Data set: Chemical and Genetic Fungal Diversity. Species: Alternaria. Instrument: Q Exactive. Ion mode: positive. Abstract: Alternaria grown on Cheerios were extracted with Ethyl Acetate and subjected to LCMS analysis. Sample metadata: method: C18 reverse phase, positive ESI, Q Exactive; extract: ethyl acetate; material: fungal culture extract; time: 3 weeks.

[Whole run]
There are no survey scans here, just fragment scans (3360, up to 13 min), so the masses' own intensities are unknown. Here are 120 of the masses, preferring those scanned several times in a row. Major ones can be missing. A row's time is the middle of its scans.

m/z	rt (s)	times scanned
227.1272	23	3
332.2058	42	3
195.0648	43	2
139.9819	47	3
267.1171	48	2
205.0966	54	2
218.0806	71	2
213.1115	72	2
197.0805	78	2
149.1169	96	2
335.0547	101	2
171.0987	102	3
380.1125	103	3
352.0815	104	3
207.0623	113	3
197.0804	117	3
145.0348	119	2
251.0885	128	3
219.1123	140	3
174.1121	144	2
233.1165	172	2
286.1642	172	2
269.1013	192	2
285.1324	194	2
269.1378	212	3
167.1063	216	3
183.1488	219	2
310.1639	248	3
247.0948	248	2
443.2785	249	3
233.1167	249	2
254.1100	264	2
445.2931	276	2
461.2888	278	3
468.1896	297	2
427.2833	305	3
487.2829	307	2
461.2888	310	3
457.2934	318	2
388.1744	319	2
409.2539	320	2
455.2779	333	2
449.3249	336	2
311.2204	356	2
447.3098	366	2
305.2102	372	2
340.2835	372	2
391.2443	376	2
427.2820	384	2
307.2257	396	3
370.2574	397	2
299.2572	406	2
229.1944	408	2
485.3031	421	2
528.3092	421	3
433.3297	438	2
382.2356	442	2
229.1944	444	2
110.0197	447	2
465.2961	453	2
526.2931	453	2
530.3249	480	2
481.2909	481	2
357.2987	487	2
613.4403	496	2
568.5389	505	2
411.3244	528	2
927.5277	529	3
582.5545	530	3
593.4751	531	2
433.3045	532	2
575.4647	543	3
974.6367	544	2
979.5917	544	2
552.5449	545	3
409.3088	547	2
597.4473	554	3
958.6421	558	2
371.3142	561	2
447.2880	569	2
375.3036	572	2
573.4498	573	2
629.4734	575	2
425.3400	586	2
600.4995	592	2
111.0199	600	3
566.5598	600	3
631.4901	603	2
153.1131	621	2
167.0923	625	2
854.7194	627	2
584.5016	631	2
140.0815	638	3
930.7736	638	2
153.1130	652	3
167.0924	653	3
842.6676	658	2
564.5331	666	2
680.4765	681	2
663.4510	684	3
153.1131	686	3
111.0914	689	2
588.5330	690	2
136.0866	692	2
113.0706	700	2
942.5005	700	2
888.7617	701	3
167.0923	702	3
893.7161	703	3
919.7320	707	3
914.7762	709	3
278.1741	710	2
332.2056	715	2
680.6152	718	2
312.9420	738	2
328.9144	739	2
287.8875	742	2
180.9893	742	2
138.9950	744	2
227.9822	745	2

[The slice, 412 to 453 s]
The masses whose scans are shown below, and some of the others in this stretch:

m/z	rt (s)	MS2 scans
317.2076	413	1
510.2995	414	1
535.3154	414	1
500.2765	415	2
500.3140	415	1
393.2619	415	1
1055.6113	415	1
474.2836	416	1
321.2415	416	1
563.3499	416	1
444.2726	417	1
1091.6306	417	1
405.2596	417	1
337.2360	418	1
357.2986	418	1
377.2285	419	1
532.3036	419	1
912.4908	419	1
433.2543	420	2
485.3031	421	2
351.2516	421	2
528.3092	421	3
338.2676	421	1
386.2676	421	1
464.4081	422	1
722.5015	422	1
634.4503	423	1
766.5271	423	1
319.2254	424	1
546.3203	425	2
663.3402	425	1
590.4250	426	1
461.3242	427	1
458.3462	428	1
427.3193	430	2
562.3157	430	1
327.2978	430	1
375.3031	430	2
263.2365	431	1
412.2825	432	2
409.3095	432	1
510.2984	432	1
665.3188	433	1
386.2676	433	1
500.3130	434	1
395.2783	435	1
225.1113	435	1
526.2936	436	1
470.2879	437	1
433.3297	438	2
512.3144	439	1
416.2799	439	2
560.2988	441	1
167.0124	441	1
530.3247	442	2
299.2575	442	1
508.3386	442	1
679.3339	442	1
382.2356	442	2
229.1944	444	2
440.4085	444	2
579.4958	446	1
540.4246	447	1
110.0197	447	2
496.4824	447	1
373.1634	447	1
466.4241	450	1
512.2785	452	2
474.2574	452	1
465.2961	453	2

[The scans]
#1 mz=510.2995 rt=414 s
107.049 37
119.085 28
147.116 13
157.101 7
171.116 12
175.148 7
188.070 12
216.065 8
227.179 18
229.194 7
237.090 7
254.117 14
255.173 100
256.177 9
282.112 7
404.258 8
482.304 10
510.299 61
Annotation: Best ion formula, uncertain: C34H40NO3+. This ion alone may not settle the call. Confidence 0.80.
Peaks:
107.049 C7H7O+
119.085 C9H11+
147.116 C11H15+
157.101 C12H13+
171.116 C13H15+
175.148 C13H19+
188.070 C11H10NO2+
216.065 C12H10NO3+
227.179 C17H23+
229.194 C17H25+
237.090 C16H13O2+
254.117 C16H16NO2+
255.173 C18H23O+
282.112 C17H16NO3+
404.258 C27H34NO2+
482.304 C33H40NO2+
510.299 C34H40NO3+ (precursor)

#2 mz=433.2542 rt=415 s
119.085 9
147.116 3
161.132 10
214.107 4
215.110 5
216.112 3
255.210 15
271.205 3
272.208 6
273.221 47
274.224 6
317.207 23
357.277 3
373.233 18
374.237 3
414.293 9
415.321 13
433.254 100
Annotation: Likely formula C23H38O6 ([M+Na]+, ion C23H38NaO6+). Confidence 0.95.
Peaks:
119.085 C9H11+
147.116 C11H15+
161.132 C12H17+
255.210 C19H27+
271.205 C19H27O+
273.221 C19H29O+
317.207 C18H30NaO3+
373.233 C21H34NaO4+
433.254 C23H38NaO6+ (precursor)

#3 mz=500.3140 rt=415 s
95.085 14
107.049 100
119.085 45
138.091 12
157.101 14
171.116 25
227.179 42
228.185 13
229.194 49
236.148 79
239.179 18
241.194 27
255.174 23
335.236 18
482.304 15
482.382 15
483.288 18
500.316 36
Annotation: Mass differences fit NH3 to 483.288, H2O to 482.304. By mass alone: 171.116 C13H15+, 157.101 C12H13+, 138.091 C8H12NO+, 119.085 C9H11+, 107.049 C7H7O+, 95.085 C7H11+. Ranked ion formulas (unconfirmed): C25H46N3O5S+, score 0.46. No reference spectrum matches.

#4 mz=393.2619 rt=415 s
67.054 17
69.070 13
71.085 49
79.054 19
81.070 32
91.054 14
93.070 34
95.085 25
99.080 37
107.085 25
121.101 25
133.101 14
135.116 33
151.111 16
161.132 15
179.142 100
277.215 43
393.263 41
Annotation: Best ion formula, uncertain: C23H37O5+. Confidence 0.50.
Peaks:
67.054 C5H7+
69.070 C5H9+
71.085 C5H11+
79.054 C6H7+
81.070 C6H9+
91.054 C7H7+
93.070 C7H9+
95.085 C7H11+
99.080 C6H11O+
107.085 C8H11+
133.101 C10H13+
135.116 C10H15+
151.111 C10H15O+
161.132 C12H17+
179.142 C12H19O+
277.215 C18H29O2+
393.263 C23H37O5+ (precursor)

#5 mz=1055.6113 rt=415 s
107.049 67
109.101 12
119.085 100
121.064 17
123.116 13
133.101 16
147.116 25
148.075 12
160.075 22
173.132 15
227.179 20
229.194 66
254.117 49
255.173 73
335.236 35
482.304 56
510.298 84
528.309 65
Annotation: Ion formula C68H83N2O8+; adduct and structure open. This ion alone may not settle the call. Confidence 0.92.
Peaks:
107.049 C7H7O+
109.101 C8H13+
119.085 C9H11+
121.064 C8H9O+
123.116 C9H15+
133.101 C10H13+
147.116 C11H15+
148.075 C9H10NO+
160.075 C10H10NO+
173.132 C13H17+
227.179 C17H23+
229.194 C17H25+
254.117 C16H16NO2+
255.173 C18H23O+
335.236 C24H31O+
482.304 C33H40NO2+
510.298 C34H40NO3+

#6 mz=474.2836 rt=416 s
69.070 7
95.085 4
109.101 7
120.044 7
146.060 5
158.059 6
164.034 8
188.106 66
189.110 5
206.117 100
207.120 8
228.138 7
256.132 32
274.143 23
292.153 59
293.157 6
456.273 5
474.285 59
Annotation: Best ion formula, uncertain: C27H40NO6+. This ion alone may not settle the call. Confidence 0.67.
Peaks:
69.070 C5H9+
95.085 C7H11+
109.101 C8H13+
120.044 C7H6NO+
146.060 C9H8NO+
158.059 C10H8NO+
164.034 C8H6NO3+
188.106 C12H14NO+
206.117 C12H16NO2+
228.138 C15H18NO+
256.132 C16H18NO2+
274.143 C16H20NO3+
292.153 C16H22NO4+
456.273 C27H38NO5+
474.285 C27H40NO6+ (precursor)

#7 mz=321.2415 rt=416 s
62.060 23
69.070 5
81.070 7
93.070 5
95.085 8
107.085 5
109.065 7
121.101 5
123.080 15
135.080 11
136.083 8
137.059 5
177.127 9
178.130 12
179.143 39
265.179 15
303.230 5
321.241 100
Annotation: A weak lead: FA 20:4;O, C20H32O3, [M+H]+. Confidence 0.50.
Peaks:
69.070 C5H9+
81.070 C6H9+
93.070 C7H9+
95.085 C7H11+
107.085 C8H11+
109.065 C7H9O+
123.080 C8H11O+
135.080 C9H11O+
137.059 C8H9O2+
177.127 C12H17O+
179.143 C12H19O+
265.179 C16H25O3+
303.230 C20H31O2+
321.241 C20H33O3+ (precursor)

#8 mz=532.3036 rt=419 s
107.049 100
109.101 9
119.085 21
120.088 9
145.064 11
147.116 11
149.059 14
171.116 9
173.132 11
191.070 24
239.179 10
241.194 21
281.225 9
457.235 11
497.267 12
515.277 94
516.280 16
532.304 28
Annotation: Ion formula C33H42NO5+; adduct and structure open. Confidence 0.98.
Peaks:
107.049 C7H7O+
109.101 C8H13+
119.085 C9H11+
145.064 C10H9O+
147.116 C11H15+
149.059 C9H9O2+
171.116 C13H15+
173.132 C13H17+
191.070 C11H11O3+
239.179 C18H23+
241.194 C18H25+
281.225 C21H29+
457.235 C30H33O4+
497.267 C33H37O4+
515.277 C33H39O5+
532.304 C33H42NO5+ (precursor)

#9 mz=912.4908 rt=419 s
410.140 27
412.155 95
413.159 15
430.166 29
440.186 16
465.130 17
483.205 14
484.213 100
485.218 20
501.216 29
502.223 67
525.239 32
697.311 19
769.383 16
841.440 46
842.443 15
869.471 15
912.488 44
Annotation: No confident formula. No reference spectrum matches.

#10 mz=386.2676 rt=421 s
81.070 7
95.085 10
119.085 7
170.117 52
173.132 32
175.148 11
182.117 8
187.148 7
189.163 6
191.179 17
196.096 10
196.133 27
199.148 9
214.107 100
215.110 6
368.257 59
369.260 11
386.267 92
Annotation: Likely formula C24H35NO3 ([M+H]+, ion C24H36NO3+). Confidence 0.91.
Peaks:
81.070 C6H9+
95.085 C7H11+
119.085 C9H11+
170.117 C9H16NO2+
173.132 C13H17+
175.148 C13H19+
182.117 C10H16NO2+
187.148 C14H19+
189.163 C14H21+
191.179 C14H23+
196.096 C10H14NO3+
196.133 C11H18NO2+
199.148 C15H19+
368.257 C24H34NO2+
386.267 C24H36NO3+ (precursor)

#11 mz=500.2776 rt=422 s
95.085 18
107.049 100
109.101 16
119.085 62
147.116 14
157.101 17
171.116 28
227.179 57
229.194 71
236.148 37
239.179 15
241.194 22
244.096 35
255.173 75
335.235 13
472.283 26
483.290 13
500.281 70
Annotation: Best ion formula, uncertain: C32H38NO4+. This ion alone may not settle the call. Confidence 0.84.
Peaks:
95.085 C7H11+
107.049 C7H7O+
109.101 C8H13+
119.085 C9H11+
147.116 C11H15+
157.101 C12H13+
171.116 C13H15+
227.179 C17H23+
229.194 C17H25+
239.179 C18H23+
241.194 C18H25+
244.096 C14H14NO3+
255.173 C18H23O+
335.235 C24H31O+
472.283 C31H38NO3+
500.281 C32H38NO4+ (precursor)

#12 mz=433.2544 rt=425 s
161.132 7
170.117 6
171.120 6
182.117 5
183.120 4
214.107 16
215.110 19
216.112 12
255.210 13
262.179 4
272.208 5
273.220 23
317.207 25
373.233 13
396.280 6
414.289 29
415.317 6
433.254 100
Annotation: Best ion formula, uncertain: C23H38NaO6+. A better scan would help confirm this.

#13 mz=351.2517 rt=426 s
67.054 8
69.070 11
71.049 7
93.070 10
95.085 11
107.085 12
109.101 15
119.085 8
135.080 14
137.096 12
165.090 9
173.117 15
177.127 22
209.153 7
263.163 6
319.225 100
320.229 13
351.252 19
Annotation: Likely formula C21H34O4 ([M+H]+, ion C21H35O4+). Confidence 0.81.
Peaks:
67.054 C5H7+
69.070 C5H9+
71.049 C4H7O+
93.070 C7H9+
95.085 C7H11+
107.085 C8H11+
109.101 C8H13+
119.085 C9H11+
135.080 C9H11O+
137.096 C9H13O+
165.090 C10H13O2+
173.117 C9H17O3+
177.127 C12H17O+
209.153 C13H21O2+
263.163 C16H23O3+
319.225 C20H31O3+
351.252 C21H35O4+ (precursor)

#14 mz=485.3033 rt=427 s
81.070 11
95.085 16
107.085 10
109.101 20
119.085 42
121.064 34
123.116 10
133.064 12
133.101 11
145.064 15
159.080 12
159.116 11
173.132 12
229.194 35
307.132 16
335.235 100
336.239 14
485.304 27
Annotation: Ranked ion formulas (unconfirmed): C33H41O3+, score 0.58; C25H45N2O5S+, score 0.42. Assuming C33H41O3+: peaks explained: 335.235 C24H31O+, 307.132 C20H19O3+, 229.194 C17H25+, 173.132 C13H17+, 159.116 C12H15+, 159.080 C11H11O+, 145.064 C10H9O+, 133.101 C10H13+, 133.064 C9H9O+, 123.116 C9H15+, 121.064 C8H9O+, 119.085 C9H11+, 109.101 C8H13+, 107.085 C8H11+, 95.085 C7H11+, 81.070 C6H9+. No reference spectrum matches.

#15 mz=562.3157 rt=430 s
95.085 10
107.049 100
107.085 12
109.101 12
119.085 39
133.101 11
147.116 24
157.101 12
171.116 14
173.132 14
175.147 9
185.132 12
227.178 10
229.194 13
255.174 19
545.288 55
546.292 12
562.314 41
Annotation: Best ion formula, uncertain: C34H44NO6+. Confidence 0.60.
Peaks:
95.085 C7H11+
107.049 C7H7O+
107.085 C8H11+
109.101 C8H13+
119.085 C9H11+
133.101 C10H13+
147.116 C11H15+
157.101 C12H13+
171.116 C13H15+
173.132 C13H17+
175.147 C13H19+
185.132 C14H17+
227.178 C17H23+
229.194 C17H25+
255.174 C18H23O+
545.288 C34H41O6+
562.314 C34H44NO6+ (precursor)

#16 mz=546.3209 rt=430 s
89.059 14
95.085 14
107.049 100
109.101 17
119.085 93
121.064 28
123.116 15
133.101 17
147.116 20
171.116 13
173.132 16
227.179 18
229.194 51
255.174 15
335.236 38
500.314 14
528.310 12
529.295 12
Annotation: Likely formula C34H43NO5 ([M+H]+, ion C34H44NO5+). Confidence 0.88.
Peaks:
95.085 C7H11+
107.049 C7H7O+
109.101 C8H13+
119.085 C9H11+
121.064 C8H9O+
123.116 C9H15+
133.101 C10H13+
147.116 C11H15+
171.116 C13H15+
173.132 C13H17+
227.179 C17H23+
229.194 C17H25+
255.174 C18H23O+
335.236 C24H31O+
500.314 C33H42NO3+
528.310 C34H42NO4+
529.295 C34H41O5+

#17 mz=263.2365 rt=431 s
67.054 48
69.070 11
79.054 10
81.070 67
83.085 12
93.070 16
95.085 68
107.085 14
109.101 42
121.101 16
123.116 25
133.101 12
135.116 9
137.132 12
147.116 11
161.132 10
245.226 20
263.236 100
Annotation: Ion formula C18H31O+; adduct and structure open. Confidence 1.00. Likely class: Fatty Acyls.
Peaks:
67.054 C5H7+
69.070 C5H9+
79.054 C6H7+
81.070 C6H9+
83.085 C6H11+
93.070 C7H9+
95.085 C7H11+
107.085 C8H11+
109.101 C8H13+
123.116 C9H15+
133.101 C10H13+
135.116 C10H15+
137.132 C10H17+
147.116 C11H15+
161.132 C12H17+
245.226 C18H29+
263.236 C18H31O+ (precursor)

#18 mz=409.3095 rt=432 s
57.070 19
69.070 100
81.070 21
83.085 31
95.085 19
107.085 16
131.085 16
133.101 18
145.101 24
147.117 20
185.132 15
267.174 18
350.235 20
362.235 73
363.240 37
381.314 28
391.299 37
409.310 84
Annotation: Best ion formula, uncertain: C28H41O2+. Confidence 0.81.
Peaks:
57.070 C4H9+
69.070 C5H9+
81.070 C6H9+
83.085 C6H11+
95.085 C7H11+
107.085 C8H11+
131.085 C10H11+
133.101 C10H13+
145.101 C11H13+
147.117 C11H15+
185.132 C14H17+
267.174 C19H23O+
381.314 C27H41O+
391.299 C28H39O+
409.310 C28H41O2+ (precursor)

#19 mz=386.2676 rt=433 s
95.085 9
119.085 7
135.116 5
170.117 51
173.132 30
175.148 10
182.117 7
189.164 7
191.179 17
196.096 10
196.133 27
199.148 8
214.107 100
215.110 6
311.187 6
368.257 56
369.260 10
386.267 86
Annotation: Likely formula C24H35NO3 ([M+H]+, ion C24H36NO3+). Confidence 0.92.
Peaks:
95.085 C7H11+
119.085 C9H11+
135.116 C10H15+
170.117 C9H16NO2+
173.132 C13H17+
175.148 C13H19+
182.117 C10H16NO2+
189.164 C14H21+
191.179 C14H23+
196.096 C10H14NO3+
196.133 C11H18NO2+
199.148 C15H19+
368.257 C24H34NO2+
386.267 C24H36NO3+ (precursor)

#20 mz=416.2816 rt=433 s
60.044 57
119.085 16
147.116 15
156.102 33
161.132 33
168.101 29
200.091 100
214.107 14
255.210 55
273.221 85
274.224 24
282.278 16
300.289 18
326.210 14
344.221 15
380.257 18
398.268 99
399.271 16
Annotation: By mass alone: 161.132 C12H17+, 156.102 C8H14NO2+, 147.116 C11H15+, 119.085 C9H11+, 60.044 C2H6NO+. No confident formula. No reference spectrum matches.

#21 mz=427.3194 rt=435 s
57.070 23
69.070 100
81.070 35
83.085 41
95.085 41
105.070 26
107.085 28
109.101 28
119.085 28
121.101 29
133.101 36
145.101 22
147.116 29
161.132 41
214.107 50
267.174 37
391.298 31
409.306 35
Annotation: Likely formula C28H42O3 ([M+H]+, ion C28H43O3+). Confidence 0.78. Likely class: Steroids and steroid derivatives.
Peaks:
57.070 C4H9+
69.070 C5H9+
81.070 C6H9+
83.085 C6H11+
95.085 C7H11+
105.070 C8H9+
107.085 C8H11+
109.101 C8H13+
119.085 C9H11+
133.101 C10H13+
145.101 C11H13+
147.116 C11H15+
161.132 C12H17+
267.174 C19H23O+
391.298 C28H39O+
Possible structures for C28H42O3 [M+H]+ (probability):
5,8-Epidioxyergosta-6,9(11),22-trien-3-ol, CC(C)C(C)C=CC(C)C1CCC2C34C=CC5(CC(O)CCC5(C)C3=CCC12C)OO4: 7%
CC(C)C(C)C=CC(C)C1CCC2C3C(=O)C4OC45CC(O)CCC5(C)C3=CCC12C: 6%
something else: 87%

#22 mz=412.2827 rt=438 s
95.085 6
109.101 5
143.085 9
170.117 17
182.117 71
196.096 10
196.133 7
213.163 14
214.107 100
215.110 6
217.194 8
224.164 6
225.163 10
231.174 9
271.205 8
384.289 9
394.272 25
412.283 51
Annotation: Ion formula C26H38NO3+; adduct and structure open. Confidence 0.99. Likely class: Prenol lipids.
Peaks:
95.085 C7H11+
109.101 C8H13+
143.085 C11H11+
170.117 C9H16NO2+
182.117 C10H16NO2+
196.096 C10H14NO3+
196.133 C11H18NO2+
213.163 C16H21+
217.194 C16H25+
224.164 C13H22NO2+
225.163 C17H21+
231.174 C16H23O+
271.205 C19H27O+
384.289 C25H38NO2+
394.272 C26H36NO2+
412.283 C26H38NO3+ (precursor)

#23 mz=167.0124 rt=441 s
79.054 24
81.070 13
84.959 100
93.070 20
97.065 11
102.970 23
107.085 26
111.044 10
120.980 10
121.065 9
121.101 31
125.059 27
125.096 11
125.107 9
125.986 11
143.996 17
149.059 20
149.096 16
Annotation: Best ion formula, uncertain: C11H3O2+. Possibly formed in the source. Much of the strong signal is not assigned to this ion.

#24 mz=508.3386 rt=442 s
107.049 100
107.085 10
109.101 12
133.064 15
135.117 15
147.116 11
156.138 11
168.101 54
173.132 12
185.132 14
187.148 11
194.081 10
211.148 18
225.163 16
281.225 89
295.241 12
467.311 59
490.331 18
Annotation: The ion is best explained as C25H51NO7P+.
Peaks:
107.049 C7H7O+
107.085 C8H11+
109.101 C8H13+
133.064 C9H9O+
135.117 C10H15+
147.116 C11H15+
156.138 C9H18NO+
168.101 C9H14NO2+
173.132 C13H17+
185.132 C14H17+
187.148 C14H19+
194.081 C10H12NO3+
211.148 C16H19+
225.163 C17H21+
295.241 C22H31+
467.311 C23H48O7P+

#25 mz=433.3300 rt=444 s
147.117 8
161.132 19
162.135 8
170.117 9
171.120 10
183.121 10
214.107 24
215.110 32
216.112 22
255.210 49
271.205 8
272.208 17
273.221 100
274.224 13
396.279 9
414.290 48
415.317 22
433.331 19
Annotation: Best ion formula, uncertain: C27H45O4+. This ion alone may not settle the call.

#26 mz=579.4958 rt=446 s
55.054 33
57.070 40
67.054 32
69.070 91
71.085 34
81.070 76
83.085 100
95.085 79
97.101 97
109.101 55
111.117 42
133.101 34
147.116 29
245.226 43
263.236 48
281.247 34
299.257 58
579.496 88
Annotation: Ion formula C36H67O5+; adduct and structure open. This ion alone may not settle the call. Confidence 0.97.
Peaks:
55.054 C4H7+
57.070 C4H9+
67.054 C5H7+
69.070 C5H9+
71.085 C5H11+
81.070 C6H9+
83.085 C6H11+
95.085 C7H11+
97.101 C7H13+
109.101 C8H13+
111.117 C8H15+
133.101 C10H13+
147.116 C11H15+
245.226 C18H29+
263.236 C18H31O+
281.247 C18H33O2+
299.257 C18H35O3+
579.496 C36H67O5+ (precursor)

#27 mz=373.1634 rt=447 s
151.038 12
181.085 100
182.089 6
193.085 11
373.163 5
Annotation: Likely formula C21H24O6 ([M+H]+, ion C21H25O6+). Confidence 0.73.
Peaks:
151.038 C8H7O3+
181.085 C10H13O3+
193.085 C11H13O3+
373.163 C21H25O6+ (precursor)

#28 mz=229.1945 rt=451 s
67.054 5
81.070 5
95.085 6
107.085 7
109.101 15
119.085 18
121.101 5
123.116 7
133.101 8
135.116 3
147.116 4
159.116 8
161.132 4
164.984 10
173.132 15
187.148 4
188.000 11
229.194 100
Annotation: Ion formula C17H25+; adduct and structure open. Confidence 0.99.
Peaks:
67.054 C5H7+
81.070 C6H9+
95.085 C7H11+
107.085 C8H11+
109.101 C8H13+
119.085 C9H11+
123.116 C9H15+
133.101 C10H13+
135.116 C10H15+
147.116 C11H15+
159.116 C12H15+
161.132 C12H17+
173.132 C13H17+
187.148 C14H19+
229.194 C17H25+ (precursor)

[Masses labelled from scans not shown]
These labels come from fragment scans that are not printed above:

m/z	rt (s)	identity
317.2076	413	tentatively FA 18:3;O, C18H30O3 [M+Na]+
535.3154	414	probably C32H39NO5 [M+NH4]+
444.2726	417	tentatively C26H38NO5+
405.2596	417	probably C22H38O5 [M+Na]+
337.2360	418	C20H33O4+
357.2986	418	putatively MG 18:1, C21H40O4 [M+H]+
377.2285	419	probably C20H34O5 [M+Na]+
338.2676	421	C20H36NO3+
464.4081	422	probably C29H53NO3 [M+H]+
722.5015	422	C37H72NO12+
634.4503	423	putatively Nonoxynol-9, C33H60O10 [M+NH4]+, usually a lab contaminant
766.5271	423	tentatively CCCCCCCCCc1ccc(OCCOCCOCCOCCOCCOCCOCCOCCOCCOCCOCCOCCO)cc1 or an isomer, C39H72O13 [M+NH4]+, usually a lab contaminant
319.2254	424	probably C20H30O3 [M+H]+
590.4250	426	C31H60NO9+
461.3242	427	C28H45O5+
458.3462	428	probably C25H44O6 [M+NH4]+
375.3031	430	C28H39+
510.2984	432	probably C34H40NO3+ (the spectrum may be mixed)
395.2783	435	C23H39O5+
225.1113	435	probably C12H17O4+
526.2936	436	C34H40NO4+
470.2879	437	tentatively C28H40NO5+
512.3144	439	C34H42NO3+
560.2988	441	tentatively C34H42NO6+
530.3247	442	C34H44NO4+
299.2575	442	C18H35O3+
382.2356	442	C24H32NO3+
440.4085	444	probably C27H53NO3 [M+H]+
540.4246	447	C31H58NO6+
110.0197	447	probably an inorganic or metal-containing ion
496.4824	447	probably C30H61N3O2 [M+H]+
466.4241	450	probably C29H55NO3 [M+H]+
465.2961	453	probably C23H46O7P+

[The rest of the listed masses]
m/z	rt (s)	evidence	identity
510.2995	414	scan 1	tentatively C34H40NO3+
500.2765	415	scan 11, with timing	probably [M+H-H2O]+ of the molecule that gives 535.3154 (C32H39NO5)
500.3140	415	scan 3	unknown
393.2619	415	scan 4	tentatively C23H37O5+
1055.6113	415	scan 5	probably C68H83N2O8+
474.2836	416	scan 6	tentatively C27H40NO6+
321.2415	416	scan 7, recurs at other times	tentatively FA 20:4;O, C20H32O3 [M+H]+ (perhaps background, or a peak's tail)
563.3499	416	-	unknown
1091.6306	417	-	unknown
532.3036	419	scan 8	C33H42NO5+
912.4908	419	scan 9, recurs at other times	unknown (perhaps background, or a peak's tail)
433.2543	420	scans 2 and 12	probably C23H38O6 [M+Na]+
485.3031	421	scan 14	unknown
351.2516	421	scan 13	probably C21H34O4 [M+H]+
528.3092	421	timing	probably [M+H-H2O]+ of the molecule that gives 546.3203 (C34H43NO5)
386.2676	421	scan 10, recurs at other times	probably C24H35NO3 [M+H]+ (perhaps background, or a peak's tail)
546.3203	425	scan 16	probably C34H43NO5 [M+H]+
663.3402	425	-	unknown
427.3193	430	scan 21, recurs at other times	probably C28H42O3 [M+H]+ (perhaps background, or a peak's tail)
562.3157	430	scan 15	tentatively C34H44NO6+
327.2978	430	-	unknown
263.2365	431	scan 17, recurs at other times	C18H31O+ (perhaps background, or a peak's tail)
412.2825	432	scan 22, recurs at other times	C26H38NO3+ (perhaps background, or a peak's tail)
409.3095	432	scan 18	tentatively C28H41O2+
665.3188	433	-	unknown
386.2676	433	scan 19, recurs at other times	probably C24H35NO3 [M+H]+ (perhaps background, or a peak's tail)
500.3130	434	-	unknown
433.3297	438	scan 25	tentatively C27H45O4+
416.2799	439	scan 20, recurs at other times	unknown (perhaps background, or a peak's tail)
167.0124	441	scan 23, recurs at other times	tentatively C11H3O2+ (the spectrum may be mixed) (perhaps background, or a peak's tail)
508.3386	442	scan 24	C25H51NO7P+
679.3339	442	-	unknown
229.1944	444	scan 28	C17H25+
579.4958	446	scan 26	probably C36H67O5+
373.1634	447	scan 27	probably C21H24O6 [M+H]+
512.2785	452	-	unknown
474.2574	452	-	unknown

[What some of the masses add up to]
- At 414 s, 2 masses probably come from one molecule, C32H39NO5: 535.3154 [M+NH4]+ and 500.2765 [M+H-H2O]+.
- At 425 s, 2 masses probably come from one molecule, C34H43NO5: 546.3203 [M+H]+ and 528.3092 [M+H-H2O]+.